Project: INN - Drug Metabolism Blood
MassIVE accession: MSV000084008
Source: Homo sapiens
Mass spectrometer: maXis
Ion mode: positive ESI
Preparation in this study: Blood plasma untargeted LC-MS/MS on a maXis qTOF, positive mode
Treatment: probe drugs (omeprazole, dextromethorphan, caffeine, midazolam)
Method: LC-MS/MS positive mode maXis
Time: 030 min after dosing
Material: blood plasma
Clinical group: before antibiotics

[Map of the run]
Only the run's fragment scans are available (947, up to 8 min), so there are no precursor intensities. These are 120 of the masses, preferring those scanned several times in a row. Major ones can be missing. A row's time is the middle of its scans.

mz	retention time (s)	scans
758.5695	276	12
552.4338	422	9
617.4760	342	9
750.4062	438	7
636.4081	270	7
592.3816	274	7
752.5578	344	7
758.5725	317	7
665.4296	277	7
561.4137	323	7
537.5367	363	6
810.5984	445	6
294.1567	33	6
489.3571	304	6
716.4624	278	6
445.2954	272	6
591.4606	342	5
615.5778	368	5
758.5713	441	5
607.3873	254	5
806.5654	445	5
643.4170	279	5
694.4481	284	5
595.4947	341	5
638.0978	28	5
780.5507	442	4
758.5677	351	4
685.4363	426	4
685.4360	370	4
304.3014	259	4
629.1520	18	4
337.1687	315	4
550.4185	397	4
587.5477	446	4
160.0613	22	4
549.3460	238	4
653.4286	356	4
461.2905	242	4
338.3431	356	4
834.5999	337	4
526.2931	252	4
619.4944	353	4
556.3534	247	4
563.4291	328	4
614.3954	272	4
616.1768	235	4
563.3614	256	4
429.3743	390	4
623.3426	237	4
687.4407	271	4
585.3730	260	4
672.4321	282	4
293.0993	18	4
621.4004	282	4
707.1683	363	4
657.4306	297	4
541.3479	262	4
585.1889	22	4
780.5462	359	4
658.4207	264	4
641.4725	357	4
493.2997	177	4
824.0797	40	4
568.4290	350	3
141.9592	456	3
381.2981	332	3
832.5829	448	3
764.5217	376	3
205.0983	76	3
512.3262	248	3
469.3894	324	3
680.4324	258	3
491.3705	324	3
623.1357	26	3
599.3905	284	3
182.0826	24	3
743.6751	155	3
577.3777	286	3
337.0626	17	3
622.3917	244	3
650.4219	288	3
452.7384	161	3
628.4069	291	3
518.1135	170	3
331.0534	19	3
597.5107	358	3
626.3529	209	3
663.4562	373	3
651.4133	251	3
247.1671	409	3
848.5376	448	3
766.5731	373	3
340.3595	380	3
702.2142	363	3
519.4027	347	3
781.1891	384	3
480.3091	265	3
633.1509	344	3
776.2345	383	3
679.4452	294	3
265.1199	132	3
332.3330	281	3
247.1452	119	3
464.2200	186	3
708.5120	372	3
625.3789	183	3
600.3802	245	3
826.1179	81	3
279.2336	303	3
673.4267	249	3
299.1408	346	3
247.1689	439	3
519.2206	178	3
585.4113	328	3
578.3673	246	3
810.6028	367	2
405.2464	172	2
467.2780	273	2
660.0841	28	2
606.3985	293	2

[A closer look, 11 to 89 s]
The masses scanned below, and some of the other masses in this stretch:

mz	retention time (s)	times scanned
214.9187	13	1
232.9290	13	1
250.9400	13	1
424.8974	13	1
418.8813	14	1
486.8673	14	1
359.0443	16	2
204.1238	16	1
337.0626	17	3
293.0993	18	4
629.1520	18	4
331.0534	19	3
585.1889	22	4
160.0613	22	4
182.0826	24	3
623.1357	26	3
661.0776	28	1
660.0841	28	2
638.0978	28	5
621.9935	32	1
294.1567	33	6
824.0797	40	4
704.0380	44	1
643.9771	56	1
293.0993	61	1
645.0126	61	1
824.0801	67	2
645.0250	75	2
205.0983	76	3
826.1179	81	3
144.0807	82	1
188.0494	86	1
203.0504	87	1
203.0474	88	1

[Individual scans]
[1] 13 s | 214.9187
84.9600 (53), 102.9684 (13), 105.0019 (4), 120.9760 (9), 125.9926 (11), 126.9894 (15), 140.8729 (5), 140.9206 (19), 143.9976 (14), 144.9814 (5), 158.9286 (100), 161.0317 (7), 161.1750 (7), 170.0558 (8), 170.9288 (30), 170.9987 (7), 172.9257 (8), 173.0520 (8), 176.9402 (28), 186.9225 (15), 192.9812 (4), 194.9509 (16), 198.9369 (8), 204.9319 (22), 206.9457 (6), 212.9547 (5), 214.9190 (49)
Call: Reads as inorganic or metal-containing ion. (p = 0.80)

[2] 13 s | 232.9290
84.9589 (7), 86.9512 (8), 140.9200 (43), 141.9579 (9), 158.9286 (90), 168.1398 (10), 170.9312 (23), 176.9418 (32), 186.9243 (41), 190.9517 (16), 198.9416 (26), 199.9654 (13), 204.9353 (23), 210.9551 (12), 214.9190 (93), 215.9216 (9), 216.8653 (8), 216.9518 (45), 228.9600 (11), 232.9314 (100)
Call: Reads as inorganic or metal-containing ion. (p = 0.80)

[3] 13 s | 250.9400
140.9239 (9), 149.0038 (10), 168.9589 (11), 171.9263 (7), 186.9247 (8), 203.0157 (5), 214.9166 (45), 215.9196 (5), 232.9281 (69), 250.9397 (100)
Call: Precursor loses H2O to 232.9281, CH2O2 + H2O to 186.9247.

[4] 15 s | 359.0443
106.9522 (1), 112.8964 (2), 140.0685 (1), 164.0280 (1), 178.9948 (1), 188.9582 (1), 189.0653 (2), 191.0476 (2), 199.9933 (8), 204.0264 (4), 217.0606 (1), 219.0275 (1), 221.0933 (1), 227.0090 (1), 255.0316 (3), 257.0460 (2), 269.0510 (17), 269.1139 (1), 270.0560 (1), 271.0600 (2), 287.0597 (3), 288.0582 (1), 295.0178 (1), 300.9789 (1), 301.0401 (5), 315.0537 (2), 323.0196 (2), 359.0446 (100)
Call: Candidate ion formulas, none certain: C15H11N4O5S+, score 0.12. Precursor loses CO2 to 315.0537.

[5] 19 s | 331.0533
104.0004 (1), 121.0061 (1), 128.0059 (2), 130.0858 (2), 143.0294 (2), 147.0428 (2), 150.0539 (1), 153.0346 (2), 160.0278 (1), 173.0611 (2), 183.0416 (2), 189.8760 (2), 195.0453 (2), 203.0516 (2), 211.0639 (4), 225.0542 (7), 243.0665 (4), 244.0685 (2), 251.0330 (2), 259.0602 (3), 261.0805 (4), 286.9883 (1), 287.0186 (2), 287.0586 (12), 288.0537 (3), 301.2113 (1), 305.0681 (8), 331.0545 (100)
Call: Composition C10H16KN2O8+; not identified further. This ion alone may not settle the call.

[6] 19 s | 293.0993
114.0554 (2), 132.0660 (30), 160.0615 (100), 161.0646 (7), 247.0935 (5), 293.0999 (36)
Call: C10H16N2O8, seen as [M+H]+. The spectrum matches EDTA, O=C(O)CN(CCN(CC(=O)O)CC(=O)O)CC(=O)O (MSI level 2). Belongs to Carboxylic acids and derivatives.
Assigned peaks: 293.0999: C10H17N2O8+ (precursor); 247.0935: C9H15N2O6+ (CH2O2 lost); 160.0615: C6H10NO4+ (*CCN(CC(=O)O)CC(=O)O); 132.0660: C5H10NO3+; 114.0554: C5H8NO2+

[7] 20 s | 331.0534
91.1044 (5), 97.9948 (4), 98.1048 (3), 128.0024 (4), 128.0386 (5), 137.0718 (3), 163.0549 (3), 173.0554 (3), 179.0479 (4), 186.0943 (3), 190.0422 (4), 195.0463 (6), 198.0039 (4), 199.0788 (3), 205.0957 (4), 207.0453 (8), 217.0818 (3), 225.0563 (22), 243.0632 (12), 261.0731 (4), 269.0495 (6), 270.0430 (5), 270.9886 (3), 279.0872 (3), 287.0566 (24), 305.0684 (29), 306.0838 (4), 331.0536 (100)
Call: Elutes with scan 6, and the two masses fit one molecule, C10H16N2O8, as [M+H]+ there and [M+K]+ here. So this ion is probably C10H16KN2O8+.

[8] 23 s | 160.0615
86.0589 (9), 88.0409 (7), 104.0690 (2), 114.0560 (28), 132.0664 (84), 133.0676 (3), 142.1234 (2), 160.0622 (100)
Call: Likely formula C6H9NO4 ([M+H]+, ion C6H10NO4+). (p = 0.72).
Possible structures (probability): 2-(2-oxomorpholin-4-yl)acetic acid, O=C(O)CN1CCOC(=O)C1 as [M+H]+: 0.11; N-(2-hydroxyethyl)iminodiacetic acid, O=C(O)CN(CCO)CC(=O)O as [M+H-H2O]+: 0.07; not listed: 0.82
Assigned peaks: 160.0622: C6H10NO4+ (precursor); 132.0664: C5H10NO3+ (CO lost); 114.0560: C5H8NO2+ (CH2O2 lost); 88.0409: C3H6NO2+ (C3H4O2 lost); 86.0589: C4H8NO+ (C2H2O3 lost)

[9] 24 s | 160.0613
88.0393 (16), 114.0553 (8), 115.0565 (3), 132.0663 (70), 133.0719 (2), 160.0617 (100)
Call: Likely formula C6H9NO4 ([M+H]+, ion C6H10NO4+). (p = 0.72).
Possible structures (probability): 2-(2-oxomorpholin-4-yl)acetic acid, O=C(O)CN1CCOC(=O)C1 as [M+H]+: 0.11; N-(2-hydroxyethyl)iminodiacetic acid, O=C(O)CN(CCO)CC(=O)O as [M+H-H2O]+: 0.07; not listed: 0.82
Assigned peaks: 160.0617: C6H10NO4+ (precursor); 132.0663: C5H10NO3+ (CO lost); 114.0553: C5H8NO2+ (CH2O2 lost); 88.0393: C3H6NO2+ (C3H4O2 lost)

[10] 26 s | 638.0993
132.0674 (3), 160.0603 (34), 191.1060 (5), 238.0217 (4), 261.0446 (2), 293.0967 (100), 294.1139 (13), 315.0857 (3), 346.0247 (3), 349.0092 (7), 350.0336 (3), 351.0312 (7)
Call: Candidate ion formulas, none certain: C26H24NO18+, score 0.39.

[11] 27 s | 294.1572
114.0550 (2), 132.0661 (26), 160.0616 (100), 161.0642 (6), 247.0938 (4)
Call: Likely formula C12H23NO7 ([M+H]+, ion C12H24NO7+). (p = 0.77). Likely class: Carboxylic acids and derivatives.
Assigned peaks: 160.0616: C6H10NO4+; 132.0661: C5H10NO3+

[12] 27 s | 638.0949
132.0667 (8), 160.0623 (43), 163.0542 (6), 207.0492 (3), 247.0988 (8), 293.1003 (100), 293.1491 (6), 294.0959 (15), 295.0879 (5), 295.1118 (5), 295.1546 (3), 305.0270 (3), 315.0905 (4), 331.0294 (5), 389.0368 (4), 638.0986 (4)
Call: Candidate ion formulas, none certain: C26H24NO18+, score 0.10.

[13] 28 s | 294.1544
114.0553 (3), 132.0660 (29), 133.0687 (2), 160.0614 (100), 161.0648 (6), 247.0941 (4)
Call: Likely formula C12H23NO7 ([M+H]+, ion C12H24NO7+). (p = 0.77).
Assigned peaks: 160.0614: C6H10NO4+; 132.0660: C5H10NO3+

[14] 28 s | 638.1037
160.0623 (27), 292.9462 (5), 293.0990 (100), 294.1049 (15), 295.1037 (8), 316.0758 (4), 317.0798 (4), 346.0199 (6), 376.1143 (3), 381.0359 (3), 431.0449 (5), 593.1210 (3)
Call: Candidate ion formulas, none certain: C23H30NO16P2+, score 0.10.

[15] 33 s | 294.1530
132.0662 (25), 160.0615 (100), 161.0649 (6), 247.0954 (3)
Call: Likely formula C12H23NO7 ([M+H]+, ion C12H24NO7+). (p = 0.77). Likely class: Carboxylic acids and derivatives.
Assigned peaks: 160.0615: C6H10NO4+; 132.0662: C5H10NO3+

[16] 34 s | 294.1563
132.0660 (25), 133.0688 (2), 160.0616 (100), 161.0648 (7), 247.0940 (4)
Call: Likely formula C12H23NO7 ([M+H]+, ion C12H24NO7+). (p = 0.77). Likely class: Carboxylic acids and derivatives.
Assigned peaks: 160.0616: C6H10NO4+; 132.0660: C5H10NO3+

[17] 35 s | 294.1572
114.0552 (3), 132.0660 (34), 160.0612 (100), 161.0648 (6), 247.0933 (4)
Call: Likely formula C12H23NO7 ([M+H]+, ion C12H24NO7+). (p = 0.77). Likely class: Carboxylic acids and derivatives.
Assigned peaks: 160.0612: C6H10NO4+; 132.0660: C5H10NO3+

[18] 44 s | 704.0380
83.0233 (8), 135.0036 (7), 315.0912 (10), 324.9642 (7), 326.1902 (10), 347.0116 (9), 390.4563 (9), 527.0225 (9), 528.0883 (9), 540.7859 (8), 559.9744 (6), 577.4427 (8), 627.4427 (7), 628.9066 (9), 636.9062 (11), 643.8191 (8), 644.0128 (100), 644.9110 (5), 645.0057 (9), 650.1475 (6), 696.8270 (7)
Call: Precursor loses C2H4O2 to 644.0128. Small ions: 83.0233 C3H3N2O+.

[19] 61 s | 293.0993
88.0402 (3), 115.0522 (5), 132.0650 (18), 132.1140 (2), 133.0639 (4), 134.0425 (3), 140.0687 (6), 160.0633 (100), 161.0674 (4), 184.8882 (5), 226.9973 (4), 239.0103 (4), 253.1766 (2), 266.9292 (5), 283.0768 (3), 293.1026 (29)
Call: Tentatively EDTA, O=C(O)CN(CCN(CC(=O)O)CC(=O)O)CC(=O)O (C10H16N2O8, [M+H]+). (p = 0.61). Likely class: Carboxylic acids and derivatives. This scan alone may not settle the call.
Possible structures for C10H16N2O8 [M+H]+ (probability): EDTA, O=C(O)CN(CCN(CC(=O)O)CC(=O)O)CC(=O)O: 0.61; O=COCN(CCN(CC(=O)O)CC(=O)O)COC=O: 0.07; EDDS, O=C(O)CC(NCCNC(CC(=O)O)C(=O)O)C(=O)O: 0.03; not listed: 0.29
Assigned peaks: 140.0687: C7H10NO2+; 133.0639: C9H9O+; 132.0650: C5H10NO3+

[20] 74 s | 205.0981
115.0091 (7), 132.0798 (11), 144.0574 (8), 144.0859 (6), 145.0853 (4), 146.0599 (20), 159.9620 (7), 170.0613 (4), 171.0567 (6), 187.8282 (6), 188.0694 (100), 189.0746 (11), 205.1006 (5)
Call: Likely Tryptophan, NC(Cc1c[nH]c2ccccc12)C(=O)O (C11H12N2O2, [M+H]+). (p = 0.81). Likely class: Indoles and derivatives.
Possible structures for C11H12N2O2 [M+H]+ (probability): Tryptophan, NC(Cc1c[nH]c2ccccc12)C(=O)O: 0.81; not listed: 0.19
Assigned peaks: 188.0694: C11H10NO2+ (NH3 lost); 171.0567: C10H7N2O+; 170.0613: C11H8NO+ (H2O + NH3 lost); 146.0599: C9H8NO+ (C2H5NO lost); 132.0798: C9H10N+ (*Cc1c[nH]c2ccccc12)

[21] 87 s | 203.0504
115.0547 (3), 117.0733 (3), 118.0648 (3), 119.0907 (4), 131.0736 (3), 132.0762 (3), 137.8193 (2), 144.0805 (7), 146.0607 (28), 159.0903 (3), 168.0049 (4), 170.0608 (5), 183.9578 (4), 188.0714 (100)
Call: Reads as calcium adduct ion (CaC8H16OCl+). (p = 0.52)

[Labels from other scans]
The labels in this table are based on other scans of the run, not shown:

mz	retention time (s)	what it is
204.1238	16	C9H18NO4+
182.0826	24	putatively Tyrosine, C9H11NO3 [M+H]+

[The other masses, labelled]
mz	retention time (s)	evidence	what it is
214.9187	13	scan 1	probably an inorganic or metal-containing ion
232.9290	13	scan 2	probably an inorganic or metal-containing ion
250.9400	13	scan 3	unknown
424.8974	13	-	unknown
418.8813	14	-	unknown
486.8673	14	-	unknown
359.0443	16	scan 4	unknown
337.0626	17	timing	probably [M+2Na-H]+ of the molecule that gives 293.0993 (putatively EDTA), usually a lab contaminant
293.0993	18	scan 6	putatively EDTA, C10H16N2O8 [M+H]+, usually a lab contaminant
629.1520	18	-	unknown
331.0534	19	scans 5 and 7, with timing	probably [M+K]+ of the molecule that gives 293.0993 (putatively EDTA), usually a lab contaminant
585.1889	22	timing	probably [2M+H]+ of the molecule that gives 293.0993 (putatively EDTA), usually a lab contaminant
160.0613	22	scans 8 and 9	probably C6H9NO4 [M+H]+
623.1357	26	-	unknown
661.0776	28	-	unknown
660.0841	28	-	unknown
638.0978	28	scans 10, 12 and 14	unknown
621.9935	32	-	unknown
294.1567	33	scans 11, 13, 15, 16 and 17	probably C12H23NO7 [M+H]+
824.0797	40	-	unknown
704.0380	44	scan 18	unknown
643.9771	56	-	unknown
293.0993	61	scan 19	tentatively EDTA, C10H16N2O8 [M+H]+, usually a lab contaminant
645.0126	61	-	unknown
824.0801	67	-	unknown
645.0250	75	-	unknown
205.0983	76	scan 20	likely Tryptophan, C11H12N2O2 [M+H]+
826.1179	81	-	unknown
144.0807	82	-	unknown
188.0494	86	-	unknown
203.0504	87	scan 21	probably a calcium adduct ion
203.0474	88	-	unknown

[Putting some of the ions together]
- At 18 s, 4 masses probably come from one molecule, putatively EDTA (C10H16N2O8), usually a lab contaminant: 293.0993 [M+H]+, 331.0534 [M+K]+, 337.0626 [M+2Na-H]+ and 585.1889 [2M+H]+.